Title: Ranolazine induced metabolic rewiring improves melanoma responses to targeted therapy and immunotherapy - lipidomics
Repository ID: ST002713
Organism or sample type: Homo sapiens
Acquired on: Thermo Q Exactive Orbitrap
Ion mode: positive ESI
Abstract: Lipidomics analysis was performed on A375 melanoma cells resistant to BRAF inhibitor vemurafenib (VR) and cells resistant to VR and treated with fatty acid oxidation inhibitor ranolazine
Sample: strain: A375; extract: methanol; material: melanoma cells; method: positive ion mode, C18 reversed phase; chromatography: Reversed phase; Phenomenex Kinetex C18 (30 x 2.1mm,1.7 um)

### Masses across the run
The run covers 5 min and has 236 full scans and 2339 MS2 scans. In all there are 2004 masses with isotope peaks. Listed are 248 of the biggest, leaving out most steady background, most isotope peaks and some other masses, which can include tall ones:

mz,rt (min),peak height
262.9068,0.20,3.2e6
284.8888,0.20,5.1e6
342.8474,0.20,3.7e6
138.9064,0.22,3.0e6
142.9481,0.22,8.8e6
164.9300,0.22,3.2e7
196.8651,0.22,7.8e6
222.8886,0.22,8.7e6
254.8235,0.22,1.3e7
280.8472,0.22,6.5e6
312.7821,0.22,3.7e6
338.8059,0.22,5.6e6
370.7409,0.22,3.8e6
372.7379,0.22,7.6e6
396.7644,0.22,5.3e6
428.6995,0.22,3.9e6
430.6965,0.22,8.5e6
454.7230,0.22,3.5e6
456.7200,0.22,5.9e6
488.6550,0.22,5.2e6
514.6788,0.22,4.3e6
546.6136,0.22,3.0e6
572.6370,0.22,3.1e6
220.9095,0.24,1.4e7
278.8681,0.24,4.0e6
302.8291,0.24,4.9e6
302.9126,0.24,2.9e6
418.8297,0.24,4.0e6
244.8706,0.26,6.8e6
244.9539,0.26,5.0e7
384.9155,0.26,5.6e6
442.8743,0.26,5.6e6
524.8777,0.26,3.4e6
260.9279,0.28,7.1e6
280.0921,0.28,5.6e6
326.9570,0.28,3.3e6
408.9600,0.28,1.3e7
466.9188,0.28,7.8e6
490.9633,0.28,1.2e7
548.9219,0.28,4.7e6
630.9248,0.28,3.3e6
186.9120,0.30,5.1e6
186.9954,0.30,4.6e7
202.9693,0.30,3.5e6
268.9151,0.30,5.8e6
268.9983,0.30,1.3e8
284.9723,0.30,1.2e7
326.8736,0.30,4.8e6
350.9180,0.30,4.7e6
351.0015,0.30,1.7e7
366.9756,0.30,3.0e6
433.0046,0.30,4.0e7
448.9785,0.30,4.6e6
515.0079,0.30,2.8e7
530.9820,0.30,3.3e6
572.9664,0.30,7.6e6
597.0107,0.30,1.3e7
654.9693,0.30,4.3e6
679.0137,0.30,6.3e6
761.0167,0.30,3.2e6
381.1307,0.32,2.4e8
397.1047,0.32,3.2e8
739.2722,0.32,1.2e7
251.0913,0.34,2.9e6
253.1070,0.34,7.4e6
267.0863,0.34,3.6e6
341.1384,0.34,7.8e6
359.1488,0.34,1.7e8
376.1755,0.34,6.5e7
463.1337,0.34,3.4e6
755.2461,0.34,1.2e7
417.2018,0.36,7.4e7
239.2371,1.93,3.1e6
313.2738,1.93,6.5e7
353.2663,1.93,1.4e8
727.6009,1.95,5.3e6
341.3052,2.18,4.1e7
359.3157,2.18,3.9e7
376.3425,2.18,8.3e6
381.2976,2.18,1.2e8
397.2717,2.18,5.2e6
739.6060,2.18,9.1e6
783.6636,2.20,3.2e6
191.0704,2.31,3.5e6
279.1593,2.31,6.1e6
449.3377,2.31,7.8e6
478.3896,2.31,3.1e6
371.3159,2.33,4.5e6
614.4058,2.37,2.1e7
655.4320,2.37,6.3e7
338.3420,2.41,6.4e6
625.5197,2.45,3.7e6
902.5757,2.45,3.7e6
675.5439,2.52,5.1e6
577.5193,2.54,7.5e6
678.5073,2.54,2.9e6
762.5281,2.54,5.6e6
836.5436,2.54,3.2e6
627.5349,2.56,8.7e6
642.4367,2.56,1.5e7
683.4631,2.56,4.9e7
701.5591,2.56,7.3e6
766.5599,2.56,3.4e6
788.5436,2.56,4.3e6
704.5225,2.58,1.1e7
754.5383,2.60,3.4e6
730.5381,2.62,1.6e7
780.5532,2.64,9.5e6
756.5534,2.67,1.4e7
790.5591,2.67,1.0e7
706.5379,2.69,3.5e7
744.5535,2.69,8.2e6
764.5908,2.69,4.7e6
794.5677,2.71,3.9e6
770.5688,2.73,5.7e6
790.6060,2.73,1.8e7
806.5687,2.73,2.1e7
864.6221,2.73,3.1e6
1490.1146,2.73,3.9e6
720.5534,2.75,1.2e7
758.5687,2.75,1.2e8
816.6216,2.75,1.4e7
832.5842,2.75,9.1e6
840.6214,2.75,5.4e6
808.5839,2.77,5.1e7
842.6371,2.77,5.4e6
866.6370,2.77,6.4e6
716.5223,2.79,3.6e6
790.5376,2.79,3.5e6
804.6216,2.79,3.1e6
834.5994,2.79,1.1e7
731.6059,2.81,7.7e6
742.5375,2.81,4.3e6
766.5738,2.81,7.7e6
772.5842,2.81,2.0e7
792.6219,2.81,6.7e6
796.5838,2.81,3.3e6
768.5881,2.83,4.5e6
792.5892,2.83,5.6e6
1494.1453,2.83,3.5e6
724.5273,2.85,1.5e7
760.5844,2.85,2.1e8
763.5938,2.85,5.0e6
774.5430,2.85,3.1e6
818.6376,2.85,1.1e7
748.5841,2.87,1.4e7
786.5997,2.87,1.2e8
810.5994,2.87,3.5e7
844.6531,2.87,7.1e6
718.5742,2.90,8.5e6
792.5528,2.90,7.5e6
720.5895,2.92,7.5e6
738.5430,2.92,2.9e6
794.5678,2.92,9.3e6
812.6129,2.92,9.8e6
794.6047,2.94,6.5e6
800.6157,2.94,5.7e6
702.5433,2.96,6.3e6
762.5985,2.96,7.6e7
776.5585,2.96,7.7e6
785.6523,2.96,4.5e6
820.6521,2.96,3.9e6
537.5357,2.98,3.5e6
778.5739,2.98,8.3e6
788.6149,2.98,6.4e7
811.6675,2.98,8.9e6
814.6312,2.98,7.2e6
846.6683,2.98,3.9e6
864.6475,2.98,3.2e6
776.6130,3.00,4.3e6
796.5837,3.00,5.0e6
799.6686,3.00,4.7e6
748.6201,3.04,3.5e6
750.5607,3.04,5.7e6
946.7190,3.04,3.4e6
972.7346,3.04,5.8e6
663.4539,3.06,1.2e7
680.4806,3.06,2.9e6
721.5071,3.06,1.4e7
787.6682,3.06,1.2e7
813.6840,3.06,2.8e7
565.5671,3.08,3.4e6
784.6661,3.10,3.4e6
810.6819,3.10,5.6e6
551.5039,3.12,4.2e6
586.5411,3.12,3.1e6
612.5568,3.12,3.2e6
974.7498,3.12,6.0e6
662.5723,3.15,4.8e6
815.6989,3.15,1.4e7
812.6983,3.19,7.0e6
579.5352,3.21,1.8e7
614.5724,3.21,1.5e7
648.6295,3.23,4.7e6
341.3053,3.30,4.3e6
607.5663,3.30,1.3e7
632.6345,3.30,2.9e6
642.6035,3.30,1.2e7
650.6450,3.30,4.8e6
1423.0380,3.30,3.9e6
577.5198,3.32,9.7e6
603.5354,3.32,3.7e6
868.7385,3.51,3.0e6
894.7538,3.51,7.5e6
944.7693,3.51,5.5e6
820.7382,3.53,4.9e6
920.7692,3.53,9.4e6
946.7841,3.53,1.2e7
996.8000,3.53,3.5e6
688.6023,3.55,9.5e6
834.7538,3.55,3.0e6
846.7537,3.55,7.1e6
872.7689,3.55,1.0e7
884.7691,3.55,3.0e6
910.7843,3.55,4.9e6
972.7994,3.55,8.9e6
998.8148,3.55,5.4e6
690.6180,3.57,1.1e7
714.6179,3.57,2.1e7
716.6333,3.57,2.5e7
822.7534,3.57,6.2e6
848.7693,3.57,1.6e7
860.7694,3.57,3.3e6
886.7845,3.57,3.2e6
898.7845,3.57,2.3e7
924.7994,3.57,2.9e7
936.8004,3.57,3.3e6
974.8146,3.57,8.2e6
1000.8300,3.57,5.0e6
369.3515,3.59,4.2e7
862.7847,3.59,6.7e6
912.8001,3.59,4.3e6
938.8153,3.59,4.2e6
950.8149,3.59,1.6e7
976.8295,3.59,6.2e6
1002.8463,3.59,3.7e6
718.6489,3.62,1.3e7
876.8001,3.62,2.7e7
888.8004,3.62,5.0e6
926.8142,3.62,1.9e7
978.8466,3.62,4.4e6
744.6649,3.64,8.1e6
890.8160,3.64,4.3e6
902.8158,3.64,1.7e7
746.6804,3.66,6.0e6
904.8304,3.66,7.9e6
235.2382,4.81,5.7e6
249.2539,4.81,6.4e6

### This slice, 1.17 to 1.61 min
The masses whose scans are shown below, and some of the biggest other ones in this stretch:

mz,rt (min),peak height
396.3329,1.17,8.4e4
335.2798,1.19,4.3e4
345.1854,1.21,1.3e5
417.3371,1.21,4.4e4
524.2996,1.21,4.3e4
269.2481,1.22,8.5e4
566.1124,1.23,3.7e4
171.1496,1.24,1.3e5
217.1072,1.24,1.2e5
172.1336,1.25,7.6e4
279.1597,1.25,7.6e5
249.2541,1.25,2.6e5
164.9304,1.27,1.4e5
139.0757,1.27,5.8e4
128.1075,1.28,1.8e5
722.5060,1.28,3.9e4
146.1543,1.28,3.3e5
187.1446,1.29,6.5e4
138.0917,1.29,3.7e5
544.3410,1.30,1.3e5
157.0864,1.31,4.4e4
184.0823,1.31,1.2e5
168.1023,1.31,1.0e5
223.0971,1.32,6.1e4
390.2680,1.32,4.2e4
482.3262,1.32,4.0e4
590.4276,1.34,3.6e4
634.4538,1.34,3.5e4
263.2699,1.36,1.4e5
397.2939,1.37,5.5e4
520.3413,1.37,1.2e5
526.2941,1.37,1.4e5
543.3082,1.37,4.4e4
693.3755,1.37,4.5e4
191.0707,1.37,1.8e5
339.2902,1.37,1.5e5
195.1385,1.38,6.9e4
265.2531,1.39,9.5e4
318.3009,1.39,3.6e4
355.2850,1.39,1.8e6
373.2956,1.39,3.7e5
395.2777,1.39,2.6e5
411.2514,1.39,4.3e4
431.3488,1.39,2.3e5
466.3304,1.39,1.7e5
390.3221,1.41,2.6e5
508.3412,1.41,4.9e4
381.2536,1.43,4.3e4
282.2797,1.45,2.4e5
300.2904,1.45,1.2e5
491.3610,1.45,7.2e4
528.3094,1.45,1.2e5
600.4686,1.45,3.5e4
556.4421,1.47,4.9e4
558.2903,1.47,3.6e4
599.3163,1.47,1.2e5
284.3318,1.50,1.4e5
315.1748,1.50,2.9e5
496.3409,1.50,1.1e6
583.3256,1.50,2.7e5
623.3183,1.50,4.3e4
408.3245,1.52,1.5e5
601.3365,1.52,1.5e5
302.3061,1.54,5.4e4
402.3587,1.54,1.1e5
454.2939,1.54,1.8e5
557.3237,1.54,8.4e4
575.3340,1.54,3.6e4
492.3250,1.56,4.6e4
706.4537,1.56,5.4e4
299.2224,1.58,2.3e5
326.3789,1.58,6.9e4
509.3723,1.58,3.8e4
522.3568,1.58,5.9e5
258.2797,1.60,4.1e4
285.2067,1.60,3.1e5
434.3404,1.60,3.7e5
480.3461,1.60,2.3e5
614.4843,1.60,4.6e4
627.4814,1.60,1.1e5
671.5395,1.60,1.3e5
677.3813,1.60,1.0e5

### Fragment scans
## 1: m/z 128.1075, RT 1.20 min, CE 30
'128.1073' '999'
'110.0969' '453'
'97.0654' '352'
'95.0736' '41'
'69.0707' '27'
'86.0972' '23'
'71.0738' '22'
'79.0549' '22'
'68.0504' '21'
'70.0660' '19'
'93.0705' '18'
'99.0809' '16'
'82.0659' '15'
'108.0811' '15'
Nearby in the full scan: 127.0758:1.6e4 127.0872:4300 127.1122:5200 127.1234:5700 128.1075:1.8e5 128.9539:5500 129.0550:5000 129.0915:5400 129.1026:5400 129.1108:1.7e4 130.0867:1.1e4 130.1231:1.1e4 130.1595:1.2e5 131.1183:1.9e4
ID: Likely formula C7H13NO ([M+H]+, ion C7H14NO+). Estimated probability 0.91.
Candidates for C7H13NO [M+H]+, with the chance of each:
- 5-methyliminohexan-2-one, CN=C(C)CCC(C)=O, p=21%
- other, p=79%
Peaks:
- 68.0504 C4H6N+ (loss of C3H8O)
- 69.0707 C5H9+ (loss of C2H5NO)
- 70.0660 C4H8N+ (loss of C3H6O)
- 79.0549 C6H7+
- 86.0972 C5H12N+ (loss of C2H2O)
- 97.0654 C6H9O+ (loss of CH5N)
- 110.0969 C7H12N+ (loss of H2O)
- 128.1073 C7H14NO+ precursor

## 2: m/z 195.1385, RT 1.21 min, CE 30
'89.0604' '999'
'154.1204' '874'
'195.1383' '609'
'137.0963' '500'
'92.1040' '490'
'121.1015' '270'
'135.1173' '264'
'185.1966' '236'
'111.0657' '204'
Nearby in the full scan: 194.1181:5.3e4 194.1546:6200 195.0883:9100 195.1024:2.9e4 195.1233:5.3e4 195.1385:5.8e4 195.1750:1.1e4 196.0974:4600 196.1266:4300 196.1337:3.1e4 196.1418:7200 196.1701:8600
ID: Likely formula C12H18O2 ([M+H]+, ion C12H19O2+). Estimated probability 0.96.
Candidates for C12H18O2 [M+H]+, with the chance of each:
- C=C(C)C1CC=C(C)C(OC(C)=O)C1, p=10%
- other, p=90%
Peaks:
- 121.1015 C9H13+ (loss of C3H6O2)
- 135.1173 C10H15+ (loss of C2H4O2)
- 137.0963 C9H13O+ (loss of C3H6O)
- 195.1383 C12H19O2+ precursor

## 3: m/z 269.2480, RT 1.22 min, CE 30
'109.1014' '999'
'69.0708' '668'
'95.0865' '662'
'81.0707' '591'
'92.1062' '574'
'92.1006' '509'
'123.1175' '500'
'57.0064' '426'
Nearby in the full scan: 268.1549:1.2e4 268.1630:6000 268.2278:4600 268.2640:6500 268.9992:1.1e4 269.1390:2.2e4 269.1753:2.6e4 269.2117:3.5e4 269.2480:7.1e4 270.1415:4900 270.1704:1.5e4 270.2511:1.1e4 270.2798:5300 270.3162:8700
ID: Ion formula C17H33O2+; adduct and structure open. Estimated probability 1.00.
Peaks:
- 69.0708 C5H9+
- 81.0707 C6H9+
- 95.0865 C7H11+
- 109.1014 C8H13+
- 123.1175 C9H15+

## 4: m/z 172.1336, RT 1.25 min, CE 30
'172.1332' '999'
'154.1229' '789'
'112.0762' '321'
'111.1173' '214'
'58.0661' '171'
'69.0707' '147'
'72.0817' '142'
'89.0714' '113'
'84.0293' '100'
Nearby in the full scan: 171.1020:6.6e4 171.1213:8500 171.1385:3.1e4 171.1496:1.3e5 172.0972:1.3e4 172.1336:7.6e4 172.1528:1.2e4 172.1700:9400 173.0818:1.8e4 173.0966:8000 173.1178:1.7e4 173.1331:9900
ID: Ion formula C9H18NO2+; adduct and structure open. Estimated probability 0.99.
Peaks:
- 58.0661 C3H8N+
- 69.0707 C5H9+
- 72.0817 C4H10N+
- 111.1173 C8H15+ (loss of CH3NO2)
- 112.0762 C6H10NO+ (loss of C3H8O)
- 154.1229 C9H16NO+ (loss of H2O)
- 172.1332 C9H18NO2+ precursor

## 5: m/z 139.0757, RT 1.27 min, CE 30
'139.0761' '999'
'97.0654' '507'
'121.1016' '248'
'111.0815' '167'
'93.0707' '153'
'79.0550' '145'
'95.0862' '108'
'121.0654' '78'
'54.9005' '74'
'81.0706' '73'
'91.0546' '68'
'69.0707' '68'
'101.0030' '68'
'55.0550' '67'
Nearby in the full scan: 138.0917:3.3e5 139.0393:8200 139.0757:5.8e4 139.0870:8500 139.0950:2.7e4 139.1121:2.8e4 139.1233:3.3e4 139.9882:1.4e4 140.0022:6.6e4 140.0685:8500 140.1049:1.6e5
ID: Ion formula C8H11O2+; adduct and structure open. Estimated probability 1.00.
Candidates for C8H10O2 [M+H]+, with the chance of each:
- 2-Acetyl-3,5-dimethylfuran, CC(=O)c1oc(C)cc1C, p=5%
- 3-Acetyl-2,5-dimethylfuran, CC(=O)c1cc(C)oc1C, p=5%
- 1-(4,5-dimethylfuran-2-yl)ethanone, CC(=O)c1cc(C)c(C)o1, p=4%
- [(E)-hex-2-en-4-ynyl] acetate, CC#CC=CCOC(C)=O, p=3%
- other, p=83%
Peaks:
- 55.0550 C4H7+ (loss of C4H4O2)
- 69.0707 C5H9+ (loss of C3H2O2)
- 79.0550 C6H7+ (loss of C2H4O2)
- 81.0706 C6H9+ (loss of C2H2O2)
- 91.0546 C7H7+ (loss of CH4O2)
- 93.0707 C7H9+ (loss of CH2O2)
- 95.0862 C7H11+ (loss of CO2)
- 97.0654 C6H9O+ (loss of C2H2O)
- 111.0815 C7H11O+ (loss of CO)
- 121.0654 C8H9O+ (loss of H2O)
- 139.0761 C8H11O2+ precursor

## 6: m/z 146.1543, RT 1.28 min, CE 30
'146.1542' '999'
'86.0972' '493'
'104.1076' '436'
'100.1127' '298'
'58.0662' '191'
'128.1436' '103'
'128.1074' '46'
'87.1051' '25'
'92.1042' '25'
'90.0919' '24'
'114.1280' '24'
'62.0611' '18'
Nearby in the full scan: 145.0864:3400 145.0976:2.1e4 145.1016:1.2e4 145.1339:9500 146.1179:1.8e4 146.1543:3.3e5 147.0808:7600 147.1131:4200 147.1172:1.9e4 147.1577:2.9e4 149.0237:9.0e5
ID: Likely formula C8H19NO ([M+H]+, ion C8H20NO+). Estimated probability 0.90. Likely class: Organonitrogen compounds.
Candidates for C8H19NO [M+H]+, with the chance of each:
- N-ethyl-N-propylpropan-1-amine oxide, CCC[N+]([O-])(CC)CCC, p=31%
- CCCC[N+](C)([O-])CCC (in silico), p=6%
- other, p=63%
Peaks:
- 58.0662 C3H8N+ (loss of C5H12O)
- 86.0972 C5H12N+ (loss of C3H8O)
- 90.0919 C4H12NO+ (loss of C4H8)
- 100.1127 C6H14N+ (loss of C2H6O)
- 104.1076 C5H14NO+ (loss of C3H6)
- 114.1280 C7H16N+ (loss of CH4O)
- 128.1436 C8H18N+ (loss of H2O)
- 146.1542 C8H20NO+ precursor

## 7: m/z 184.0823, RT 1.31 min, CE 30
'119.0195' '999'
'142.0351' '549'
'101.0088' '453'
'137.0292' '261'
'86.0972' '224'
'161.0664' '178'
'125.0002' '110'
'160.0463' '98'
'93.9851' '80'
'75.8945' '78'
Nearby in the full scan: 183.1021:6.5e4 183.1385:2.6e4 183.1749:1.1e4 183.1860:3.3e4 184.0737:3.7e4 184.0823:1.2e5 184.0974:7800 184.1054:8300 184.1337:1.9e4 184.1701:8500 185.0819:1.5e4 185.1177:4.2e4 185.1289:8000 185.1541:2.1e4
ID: Probably not a sample metabolite as such: magnesium adduct ion, MgC7H14NO3+. Estimated probability 0.67.

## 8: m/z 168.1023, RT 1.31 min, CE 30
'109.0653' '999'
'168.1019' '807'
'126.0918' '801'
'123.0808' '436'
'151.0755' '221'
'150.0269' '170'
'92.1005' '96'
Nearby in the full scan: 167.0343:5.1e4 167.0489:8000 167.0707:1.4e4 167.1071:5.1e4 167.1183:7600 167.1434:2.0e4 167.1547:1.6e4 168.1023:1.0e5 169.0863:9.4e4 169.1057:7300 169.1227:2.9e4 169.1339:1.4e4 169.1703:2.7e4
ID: Likely formula C9H13NO2 ([M+H]+, ion C9H14NO2+). Estimated probability 0.76.
Candidates, with the chance of each:
- Azaspirodecanedione, O=C1CC2(CCCC2)CC(=O)N1 as [M+H]+, p=48%
- p-Tolyl acetate, CC(=O)Oc1ccc(C)cc1 as [M+NH4]+, p=12%
- o-Tolyl acetate, CC(=O)Oc1ccccc1C as [M+NH4]+, p=4%
- other, p=36%
Peaks:
- 109.0653 C7H9O+ (loss of C2H5NO)
- 123.0808 C8H11O+ (loss of CH3NO)
- 126.0918 C7H12NO+ (loss of C2H2O)
- 151.0755 C9H11O2+ (loss of NH3)
- 168.1019 C9H14NO2+ precursor

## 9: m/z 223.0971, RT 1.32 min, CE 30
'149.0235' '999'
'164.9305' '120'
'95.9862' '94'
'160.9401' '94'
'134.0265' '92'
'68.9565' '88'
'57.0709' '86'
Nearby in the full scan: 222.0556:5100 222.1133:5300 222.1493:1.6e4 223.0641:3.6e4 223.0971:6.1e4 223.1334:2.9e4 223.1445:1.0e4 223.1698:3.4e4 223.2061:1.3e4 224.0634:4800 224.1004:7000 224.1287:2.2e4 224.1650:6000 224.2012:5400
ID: Likely formula C12H14O4 ([M+H]+, ion C12H15O4+). Estimated probability 0.75. Likely class: Benzene and substituted derivatives. The spectrum may be mixed.
Candidates for C12H14O4 [M+H]+, with the chance of each:
- Diethyl phthalate, CCOC(=O)c1ccccc1C(=O)OCC, p=47%
- Monobutyl phthalate, CCCCOC(=O)c1ccccc1C(=O)O, p=9%
- other, p=44%
Peaks:
- 57.0709 C4H9+
- 149.0235 C8H5O3+ (loss of C4H10O)

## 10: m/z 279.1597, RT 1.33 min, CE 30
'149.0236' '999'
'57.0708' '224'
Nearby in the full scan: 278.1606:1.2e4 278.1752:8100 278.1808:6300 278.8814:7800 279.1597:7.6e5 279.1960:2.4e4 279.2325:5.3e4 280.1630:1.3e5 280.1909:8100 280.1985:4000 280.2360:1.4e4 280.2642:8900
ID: Tentatively Dibutyl phthalate, CCCCOC(=O)c1ccccc1C(=O)OCCCC or a related isomer (C16H22O4, [M+H]+). Estimated probability 0.52. Likely class: Benzene and substituted derivatives.
Candidates for C16H22O4 [M+H]+, with the chance of each:
- Dibutyl phthalate, CCCCOC(=O)c1ccccc1C(=O)OCCCC, p=48%
- Diisobutyl phthalate, CC(C)COC(=O)c1ccccc1C(=O)OCC(C)C, p=7%
- MEHP, CCCCC(CC)COC(=O)c1ccccc1C(=O)O, p=4%
- Octyl hydrogen phthalate, CCCCCCCCOC(=O)c1ccccc1C(=O)O, p=3%
- other, p=38%
Peaks:
- 57.0708 C4H9+
- 149.0236 C8H5O3+

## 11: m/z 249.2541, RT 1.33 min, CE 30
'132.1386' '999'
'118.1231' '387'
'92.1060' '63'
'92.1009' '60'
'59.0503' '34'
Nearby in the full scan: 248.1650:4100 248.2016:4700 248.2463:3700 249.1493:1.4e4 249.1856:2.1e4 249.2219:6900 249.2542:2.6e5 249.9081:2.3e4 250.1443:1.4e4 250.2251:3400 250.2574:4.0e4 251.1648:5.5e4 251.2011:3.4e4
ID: Low-mass fragments fit 132.1386 C7H18NO+, 118.1231 C6H16NO+.

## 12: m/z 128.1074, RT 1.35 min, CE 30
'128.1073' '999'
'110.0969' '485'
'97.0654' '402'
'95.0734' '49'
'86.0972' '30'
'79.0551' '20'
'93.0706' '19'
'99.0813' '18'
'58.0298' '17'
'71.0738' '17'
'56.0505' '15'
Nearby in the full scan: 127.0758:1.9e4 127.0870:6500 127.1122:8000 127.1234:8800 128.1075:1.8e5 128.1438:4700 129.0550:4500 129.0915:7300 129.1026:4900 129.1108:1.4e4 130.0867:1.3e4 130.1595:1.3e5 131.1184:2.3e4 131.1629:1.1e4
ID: Likely formula C7H13NO ([M+H]+, ion C7H14NO+). Estimated probability 0.91.
Candidates for C7H13NO [M+H]+, with the chance of each:
- 5-methyliminohexan-2-one, CN=C(C)CCC(C)=O, p=21%
- other, p=79%
Peaks:
- 79.0551 C6H7+
- 86.0972 C5H12N+ (loss of C2H2O)
- 97.0654 C6H9O+ (loss of CH5N)
- 110.0969 C7H12N+ (loss of H2O)
- 128.1073 C7H14NO+ precursor

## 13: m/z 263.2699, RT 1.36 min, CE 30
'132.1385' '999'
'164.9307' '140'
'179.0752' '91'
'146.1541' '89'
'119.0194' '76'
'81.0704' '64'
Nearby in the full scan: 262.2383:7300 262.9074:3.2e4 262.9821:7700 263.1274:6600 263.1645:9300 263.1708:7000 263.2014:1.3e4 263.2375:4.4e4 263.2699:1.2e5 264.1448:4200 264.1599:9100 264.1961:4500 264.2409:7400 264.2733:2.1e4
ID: Best ion formula, uncertain: C14H35N2O2+. A better scan would help confirm this. Estimated probability 0.82.
Peaks:
- 81.0704 C6H9+
- 132.1385 C7H18NO+
- 146.1541 C8H20NO+

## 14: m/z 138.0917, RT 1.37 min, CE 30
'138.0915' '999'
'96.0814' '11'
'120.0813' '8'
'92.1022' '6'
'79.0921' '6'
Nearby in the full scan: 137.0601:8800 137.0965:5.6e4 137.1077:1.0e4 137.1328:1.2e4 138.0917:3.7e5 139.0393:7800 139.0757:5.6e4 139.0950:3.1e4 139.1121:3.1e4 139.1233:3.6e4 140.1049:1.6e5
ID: Likely formula C8H11NO ([M+H]+, ion C8H12NO+). Estimated probability 0.77.
Candidates for C8H11NO [M+H]+, with the chance of each:
- 2-Acetyl-1-ethylpyrrole, CCn1cccc1C(C)=O, p=24%
- 1-azabicyclo[5.2.0]non-4-en-9-one, O=C1CC2CC=CCCN12, p=4%
- other, p=72%
Peaks:
- 96.0814 C6H10N+ (loss of C2H2O)
- 120.0813 C8H10N+ (loss of H2O)
- 138.0915 C8H12NO+ precursor

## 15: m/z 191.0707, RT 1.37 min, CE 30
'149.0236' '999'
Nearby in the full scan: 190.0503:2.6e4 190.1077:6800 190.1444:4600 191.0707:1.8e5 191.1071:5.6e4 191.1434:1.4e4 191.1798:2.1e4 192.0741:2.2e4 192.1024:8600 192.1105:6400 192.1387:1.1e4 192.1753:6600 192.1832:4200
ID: Ion formula C11H11O3+; adduct and structure open. Estimated probability 0.99.
Peaks:
- 149.0236 C8H5O3+ (loss of C3H6)

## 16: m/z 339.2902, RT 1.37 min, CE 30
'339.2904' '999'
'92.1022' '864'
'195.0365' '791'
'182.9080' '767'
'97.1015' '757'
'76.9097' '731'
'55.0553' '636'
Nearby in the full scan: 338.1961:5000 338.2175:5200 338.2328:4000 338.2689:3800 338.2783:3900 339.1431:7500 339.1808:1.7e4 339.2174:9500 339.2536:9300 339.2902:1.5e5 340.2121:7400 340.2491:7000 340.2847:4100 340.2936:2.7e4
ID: Ion formula C21H39O3+; adduct and structure open. A better scan would help confirm this. Much of the strong signal is not assigned to this ion.

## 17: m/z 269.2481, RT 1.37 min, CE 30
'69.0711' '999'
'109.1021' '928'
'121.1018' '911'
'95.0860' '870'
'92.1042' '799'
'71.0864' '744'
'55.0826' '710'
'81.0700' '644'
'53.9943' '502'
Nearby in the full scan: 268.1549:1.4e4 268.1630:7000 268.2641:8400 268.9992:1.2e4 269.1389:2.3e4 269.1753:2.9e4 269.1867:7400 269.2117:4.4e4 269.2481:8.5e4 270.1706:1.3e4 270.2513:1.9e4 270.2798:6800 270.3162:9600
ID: Tentatively the lipid FA 17:1 (C17H32O2, [M+H]+). Estimated probability 0.53. The spectrum may be mixed.
Peaks:
- 69.0711 C5H9+
- 71.0864 C5H11+
- 81.0700 C6H9+
- 95.0860 C7H11+
- 109.1021 C8H13+
- 121.1018 C9H13+

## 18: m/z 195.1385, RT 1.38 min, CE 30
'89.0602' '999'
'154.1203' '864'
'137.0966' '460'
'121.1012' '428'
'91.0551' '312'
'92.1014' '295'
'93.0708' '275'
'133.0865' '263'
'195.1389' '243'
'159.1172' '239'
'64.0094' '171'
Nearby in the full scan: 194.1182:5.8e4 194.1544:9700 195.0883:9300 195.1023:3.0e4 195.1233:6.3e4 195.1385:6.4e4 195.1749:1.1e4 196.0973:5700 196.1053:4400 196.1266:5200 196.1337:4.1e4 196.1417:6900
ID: Likely formula C12H18O2 ([M+H]+, ion C12H19O2+). Estimated probability 0.94.
Candidates for C12H18O2 [M+H]+, with the chance of each:
- C=C(C)C1CC=C(C)C(OC(C)=O)C1, p=10%
- other, p=90%
Peaks:
- 91.0551 C7H7+
- 93.0708 C7H9+
- 121.1012 C9H13+ (loss of C3H6O2)
- 137.0966 C9H13O+ (loss of C3H6O)
- 159.1172 C12H15+ (loss of 2 H2O)
- 195.1389 C12H19O2+ precursor

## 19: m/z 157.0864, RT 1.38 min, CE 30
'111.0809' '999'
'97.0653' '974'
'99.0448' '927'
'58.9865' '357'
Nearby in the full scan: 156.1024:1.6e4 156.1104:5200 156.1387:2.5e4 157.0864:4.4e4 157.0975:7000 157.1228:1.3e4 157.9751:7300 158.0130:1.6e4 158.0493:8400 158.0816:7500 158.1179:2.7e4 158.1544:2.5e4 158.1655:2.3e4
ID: Likely formula C8H12O3 ([M+H]+, ion C8H13O3+). Estimated probability 0.88. The spectrum may be mixed.
Peaks:
- 97.0653 C6H9O+ (loss of C2H4O2)
- 99.0448 C5H7O2+ (loss of C3H6O)
- 111.0809 C7H11O+ (loss of CH2O2)

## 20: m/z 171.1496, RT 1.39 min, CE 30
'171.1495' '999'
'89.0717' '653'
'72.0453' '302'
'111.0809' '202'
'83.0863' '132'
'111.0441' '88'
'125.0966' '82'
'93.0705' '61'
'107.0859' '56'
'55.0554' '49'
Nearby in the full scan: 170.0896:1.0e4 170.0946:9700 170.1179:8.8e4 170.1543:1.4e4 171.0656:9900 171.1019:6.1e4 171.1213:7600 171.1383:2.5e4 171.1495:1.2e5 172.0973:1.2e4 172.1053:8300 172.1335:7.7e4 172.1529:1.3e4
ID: Tentatively 3-Cyclohexyl-1,1-dimethylurea, CN(C)C(=O)NC1CCCCC1 (C9H18N2O, [M+H]+). Estimated probability 0.64.
Candidates for C9H18N2O [M+H]+, with the chance of each:
- 3-Cyclohexyl-1,1-dimethylurea, CN(C)C(=O)NC1CCCCC1, p=64%
- other, p=36%
Peaks:
- 55.0554 C4H7+
- 72.0453 C3H6NO+ (loss of C6H13N)
- 83.0863 C6H11+ (loss of C3H8N2O)
- 89.0717 C3H9N2O+ (loss of C6H10)
- 93.0705 C7H9+
- 107.0859 C8H11+
- 111.0809 C7H11O+ (loss of C2H8N2)
- 125.0966 C8H13O+ (loss of CH6N2)
- 171.1495 C9H19N2O+ precursor

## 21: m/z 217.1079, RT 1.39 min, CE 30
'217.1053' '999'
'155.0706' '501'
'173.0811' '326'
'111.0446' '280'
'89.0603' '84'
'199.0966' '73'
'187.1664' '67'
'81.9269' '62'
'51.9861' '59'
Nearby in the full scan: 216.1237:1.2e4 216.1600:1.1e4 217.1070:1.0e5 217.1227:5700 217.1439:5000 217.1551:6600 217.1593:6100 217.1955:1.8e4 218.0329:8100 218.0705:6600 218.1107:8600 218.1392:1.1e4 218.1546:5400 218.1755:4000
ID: Low-mass fragments fit 89.0603 C4H9O2+.

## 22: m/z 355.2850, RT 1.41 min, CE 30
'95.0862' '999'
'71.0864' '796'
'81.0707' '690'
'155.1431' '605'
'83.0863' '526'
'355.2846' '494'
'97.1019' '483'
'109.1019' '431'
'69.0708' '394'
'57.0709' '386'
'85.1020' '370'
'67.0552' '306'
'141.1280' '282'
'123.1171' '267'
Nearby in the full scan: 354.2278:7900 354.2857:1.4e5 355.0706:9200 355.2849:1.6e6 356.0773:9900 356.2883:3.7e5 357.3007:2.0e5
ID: Ion formula C21H39O4+; adduct and structure open. Estimated probability 1.00.
Peaks:
- 57.0709 C4H9+
- 67.0552 C5H7+
- 69.0708 C5H9+
- 71.0864 C5H11+
- 81.0707 C6H9+
- 83.0863 C6H11+
- 85.1020 C6H13+
- 95.0862 C7H11+
- 97.1019 C7H13+
- 109.1019 C8H13+
- 123.1171 C9H15+
- 141.1280 C9H17O+
- 155.1431 C10H19O+
- 355.2846 C21H39O4+ precursor

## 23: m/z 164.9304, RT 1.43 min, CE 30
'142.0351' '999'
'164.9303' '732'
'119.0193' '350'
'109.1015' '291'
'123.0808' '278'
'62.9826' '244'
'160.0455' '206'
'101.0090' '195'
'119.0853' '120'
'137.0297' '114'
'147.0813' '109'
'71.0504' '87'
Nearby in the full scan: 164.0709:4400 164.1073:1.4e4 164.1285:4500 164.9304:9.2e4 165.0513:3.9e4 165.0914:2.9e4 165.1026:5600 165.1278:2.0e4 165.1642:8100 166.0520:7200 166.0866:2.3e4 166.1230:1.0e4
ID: Not annotated. The spectrum may be mixed.

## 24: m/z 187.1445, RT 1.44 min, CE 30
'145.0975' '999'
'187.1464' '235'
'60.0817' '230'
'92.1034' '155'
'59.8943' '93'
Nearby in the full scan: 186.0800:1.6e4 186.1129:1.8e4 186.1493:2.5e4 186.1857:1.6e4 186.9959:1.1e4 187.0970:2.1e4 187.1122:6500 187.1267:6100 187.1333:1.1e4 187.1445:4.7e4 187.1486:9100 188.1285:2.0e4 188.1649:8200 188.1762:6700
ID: Best ion formula, uncertain: C9H19N2O2+. A better scan would help confirm this. Estimated probability 0.82. The spectrum may be mixed.
Peaks:
- 60.0817 C3H10N+
- 145.0975 C6H13N2O2+ (loss of C3H6)
- 187.1464 C9H19N2O2+ precursor

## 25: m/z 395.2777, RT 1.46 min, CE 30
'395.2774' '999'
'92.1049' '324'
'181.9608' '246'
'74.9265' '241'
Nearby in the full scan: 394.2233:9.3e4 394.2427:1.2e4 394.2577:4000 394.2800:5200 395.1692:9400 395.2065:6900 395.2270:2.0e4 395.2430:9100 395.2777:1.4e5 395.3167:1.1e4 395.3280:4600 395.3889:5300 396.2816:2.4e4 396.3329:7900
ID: Best ion formula, uncertain: C21H40NaO5+. Another ion of the same compound would help confirm this.

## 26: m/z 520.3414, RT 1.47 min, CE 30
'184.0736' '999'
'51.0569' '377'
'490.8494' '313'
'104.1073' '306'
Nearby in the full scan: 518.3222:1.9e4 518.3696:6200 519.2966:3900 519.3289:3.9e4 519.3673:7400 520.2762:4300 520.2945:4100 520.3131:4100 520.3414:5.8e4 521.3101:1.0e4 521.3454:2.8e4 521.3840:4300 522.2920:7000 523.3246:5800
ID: Likely the lipid LPC 18:2 (C26H50NO7P, [M+H]+). Estimated probability 0.81.
Peaks:
- 104.1073 C5H14NO+
- 184.0736 C5H15NO4P+

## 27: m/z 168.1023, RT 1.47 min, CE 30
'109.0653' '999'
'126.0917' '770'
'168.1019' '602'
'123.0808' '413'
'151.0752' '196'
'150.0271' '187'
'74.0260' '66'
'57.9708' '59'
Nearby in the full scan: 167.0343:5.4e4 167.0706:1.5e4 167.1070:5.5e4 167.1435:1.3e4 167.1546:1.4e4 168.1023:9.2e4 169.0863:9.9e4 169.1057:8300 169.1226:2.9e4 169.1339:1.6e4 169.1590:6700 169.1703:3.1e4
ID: Likely formula C9H13NO2 ([M+H]+, ion C9H14NO2+). Estimated probability 0.76.
Candidates, with the chance of each:
- Azaspirodecanedione, O=C1CC2(CCCC2)CC(=O)N1 as [M+H]+, p=48%
- p-Tolyl acetate, CC(=O)Oc1ccc(C)cc1 as [M+NH4]+, p=12%
- o-Tolyl acetate, CC(=O)Oc1ccccc1C as [M+NH4]+, p=4%
- other, p=36%
Peaks:
- 109.0653 C7H9O+ (loss of C2H5NO)
- 123.0808 C8H11O+ (loss of CH3NO)
- 126.0917 C7H12NO+ (loss of C2H2O)
- 168.1019 C9H14NO2+ precursor

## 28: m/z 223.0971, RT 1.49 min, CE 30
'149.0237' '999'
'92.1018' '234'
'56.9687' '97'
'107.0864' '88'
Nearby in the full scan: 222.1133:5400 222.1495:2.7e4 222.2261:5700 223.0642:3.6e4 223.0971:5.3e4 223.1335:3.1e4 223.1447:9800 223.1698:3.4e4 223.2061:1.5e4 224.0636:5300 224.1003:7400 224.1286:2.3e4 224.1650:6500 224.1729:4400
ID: Tentatively Diethyl phthalate, CCOC(=O)c1ccccc1C(=O)OCC or a related isomer (C12H14O4, [M+H]+). Estimated probability 0.50. The spectrum may be mixed.
Candidates for C12H14O4 [M+H]+, with the chance of each:
- Diethyl phthalate, CCOC(=O)c1ccccc1C(=O)OCC, p=48%
- Monobutyl phthalate, CCCCOC(=O)c1ccccc1C(=O)O, p=16%
- other, p=36%
Peaks:
- 107.0864 C8H11+
- 149.0237 C8H5O3+ (loss of C4H10O)

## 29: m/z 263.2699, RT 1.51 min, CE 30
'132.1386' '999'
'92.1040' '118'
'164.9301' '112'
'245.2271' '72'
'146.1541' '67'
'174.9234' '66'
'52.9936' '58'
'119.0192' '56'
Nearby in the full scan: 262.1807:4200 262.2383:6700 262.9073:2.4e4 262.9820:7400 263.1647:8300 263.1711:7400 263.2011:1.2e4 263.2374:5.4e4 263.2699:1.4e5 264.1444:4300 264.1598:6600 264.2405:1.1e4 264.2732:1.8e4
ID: Best ion formula, uncertain: C14H35N2O2+. A better scan would help confirm this. Estimated probability 0.82.
Peaks:
- 132.1386 C7H18NO+
- 146.1541 C8H20NO+

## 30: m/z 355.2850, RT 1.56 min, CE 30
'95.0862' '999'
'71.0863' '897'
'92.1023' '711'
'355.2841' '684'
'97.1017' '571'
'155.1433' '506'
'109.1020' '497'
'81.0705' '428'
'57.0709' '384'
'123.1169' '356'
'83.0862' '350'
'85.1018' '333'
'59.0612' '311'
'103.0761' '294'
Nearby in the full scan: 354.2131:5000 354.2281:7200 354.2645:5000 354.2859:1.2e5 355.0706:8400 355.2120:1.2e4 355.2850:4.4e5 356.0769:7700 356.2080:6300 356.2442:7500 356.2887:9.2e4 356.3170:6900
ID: Best ion formula, uncertain: C21H39O4+.
Peaks:
- 57.0709 C4H9+
- 71.0863 C5H11+
- 81.0705 C6H9+
- 83.0862 C6H11+
- 85.1018 C6H13+
- 95.0862 C7H11+
- 97.1017 C7H13+
- 103.0761 C5H11O2+
- 109.1020 C8H13+
- 123.1169 C9H15+
- 155.1433 C10H19O+
- 355.2841 C21H39O4+ precursor

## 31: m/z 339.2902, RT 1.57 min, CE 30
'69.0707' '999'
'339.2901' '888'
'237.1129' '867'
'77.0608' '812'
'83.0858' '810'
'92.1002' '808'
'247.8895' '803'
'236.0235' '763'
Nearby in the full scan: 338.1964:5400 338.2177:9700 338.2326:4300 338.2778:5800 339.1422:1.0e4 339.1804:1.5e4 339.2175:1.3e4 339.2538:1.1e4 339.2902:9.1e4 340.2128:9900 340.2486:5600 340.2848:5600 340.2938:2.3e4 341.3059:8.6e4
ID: Ion formula C21H39O3+; adduct and structure open. A better scan would help confirm this.

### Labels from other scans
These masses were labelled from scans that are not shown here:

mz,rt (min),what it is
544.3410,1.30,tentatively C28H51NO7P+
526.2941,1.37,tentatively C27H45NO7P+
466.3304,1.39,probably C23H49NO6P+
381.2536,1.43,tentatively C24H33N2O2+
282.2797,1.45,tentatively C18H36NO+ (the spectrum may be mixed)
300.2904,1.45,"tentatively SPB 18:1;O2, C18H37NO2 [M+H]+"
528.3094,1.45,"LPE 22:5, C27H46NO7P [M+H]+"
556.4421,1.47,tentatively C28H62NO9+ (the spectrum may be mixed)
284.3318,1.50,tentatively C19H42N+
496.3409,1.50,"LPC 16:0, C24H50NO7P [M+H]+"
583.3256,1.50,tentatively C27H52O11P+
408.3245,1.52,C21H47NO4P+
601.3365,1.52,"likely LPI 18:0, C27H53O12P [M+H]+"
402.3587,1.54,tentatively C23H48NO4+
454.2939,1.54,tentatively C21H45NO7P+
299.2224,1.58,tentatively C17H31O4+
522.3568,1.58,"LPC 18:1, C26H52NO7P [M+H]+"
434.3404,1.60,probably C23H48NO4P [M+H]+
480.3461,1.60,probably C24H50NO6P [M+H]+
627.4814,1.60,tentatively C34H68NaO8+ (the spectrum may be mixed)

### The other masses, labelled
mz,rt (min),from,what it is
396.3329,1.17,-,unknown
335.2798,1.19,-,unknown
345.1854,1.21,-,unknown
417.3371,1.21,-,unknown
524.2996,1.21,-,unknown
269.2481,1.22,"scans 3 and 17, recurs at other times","tentatively FA 17:1, C17H32O2 [M+H]+ (the spectrum may be mixed) (perhaps background, or a peak's tail)"
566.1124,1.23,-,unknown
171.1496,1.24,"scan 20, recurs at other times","tentatively 3-Cyclohexyl-1,1-dimethylurea, C9H18N2O [M+H]+ (perhaps background, or a peak's tail)"
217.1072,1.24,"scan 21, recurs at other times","unknown (perhaps background, or a peak's tail)"
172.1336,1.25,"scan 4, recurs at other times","C9H18NO2+ (perhaps background, or a peak's tail)"
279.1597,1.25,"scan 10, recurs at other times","tentatively Dibutyl phthalate or an isomer, C16H22O4 [M+H]+, usually a lab contaminant (perhaps background, or a peak's tail)"
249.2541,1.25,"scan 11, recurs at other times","unknown (perhaps background, or a peak's tail)"
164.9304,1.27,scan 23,unknown
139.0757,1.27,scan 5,C8H11O2+
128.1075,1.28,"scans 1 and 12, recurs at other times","probably C7H13NO [M+H]+ (perhaps background, or a peak's tail)"
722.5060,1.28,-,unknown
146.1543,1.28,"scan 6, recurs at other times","probably C8H19NO [M+H]+ (perhaps background, or a peak's tail)"
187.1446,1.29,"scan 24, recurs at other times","tentatively C9H19N2O2+ (the spectrum may be mixed) (perhaps background, or a peak's tail)"
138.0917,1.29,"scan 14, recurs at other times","probably C8H11NO [M+H]+ (perhaps background, or a peak's tail)"
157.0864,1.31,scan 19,probably C8H12O3 [M+H]+ (the spectrum may be mixed)
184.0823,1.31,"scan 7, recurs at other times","probably a magnesium adduct ion (perhaps background, or a peak's tail)"
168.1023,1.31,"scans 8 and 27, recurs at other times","probably C9H13NO2 [M+H]+ (perhaps background, or a peak's tail)"
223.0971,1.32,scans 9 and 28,"tentatively Diethyl phthalate or an isomer, C12H14O4 [M+H]+ (the spectrum may be mixed), usually a lab contaminant"
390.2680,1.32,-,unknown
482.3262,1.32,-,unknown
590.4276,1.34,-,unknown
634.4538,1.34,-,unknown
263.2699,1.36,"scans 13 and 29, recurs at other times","tentatively C14H35N2O2+ (perhaps background, or a peak's tail)"
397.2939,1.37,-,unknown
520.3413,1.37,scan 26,"likely LPC 18:2, C26H50NO7P [M+H]+"
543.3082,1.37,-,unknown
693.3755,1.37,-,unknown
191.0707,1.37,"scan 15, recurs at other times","C11H11O3+ (perhaps background, or a peak's tail)"
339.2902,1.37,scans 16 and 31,probably C21H39O3+ (the spectrum may be mixed)
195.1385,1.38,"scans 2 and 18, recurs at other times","probably C12H18O2 [M+H]+ (perhaps background, or a peak's tail)"
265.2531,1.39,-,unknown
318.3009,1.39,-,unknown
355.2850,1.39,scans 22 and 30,C21H39O4+
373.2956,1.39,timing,probably [M+H]+ of the molecule that gives 395.2777 (tentatively C21H40O5)
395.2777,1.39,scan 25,"tentatively C21H40NaO5+, which with 373.2956, 390.3221 and 411.2514 fits [M+Na]+ of C21H40O5"
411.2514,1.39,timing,probably [M+K]+ of the molecule that gives 395.2777 (tentatively C21H40O5)
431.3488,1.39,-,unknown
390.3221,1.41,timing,probably [M+NH4]+ of the molecule that gives 395.2777 (tentatively C21H40O5)
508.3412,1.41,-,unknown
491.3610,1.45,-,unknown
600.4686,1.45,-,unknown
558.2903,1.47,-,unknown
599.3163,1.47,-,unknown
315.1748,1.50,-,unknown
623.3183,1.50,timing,probably [M+Na]+ of the molecule that gives 601.3365 (likely LPI 18:0)
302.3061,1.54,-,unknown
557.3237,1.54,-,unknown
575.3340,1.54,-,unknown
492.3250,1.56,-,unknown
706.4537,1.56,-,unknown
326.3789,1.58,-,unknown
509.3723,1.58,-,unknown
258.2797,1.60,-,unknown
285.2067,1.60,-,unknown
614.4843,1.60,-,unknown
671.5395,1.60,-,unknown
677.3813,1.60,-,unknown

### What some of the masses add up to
- At 1.39 min, 4 masses probably come from one molecule, C21H40O5: 395.2777 [M+Na]+, 373.2956 [M+H]+, 390.3221 [M+NH4]+ and 411.2514 [M+K]+.
- At 1.52 min, 2 masses probably come from one molecule, likely LPI 18:0 (C27H53O12P): 601.3365 [M+H]+ and 623.3183 [M+Na]+.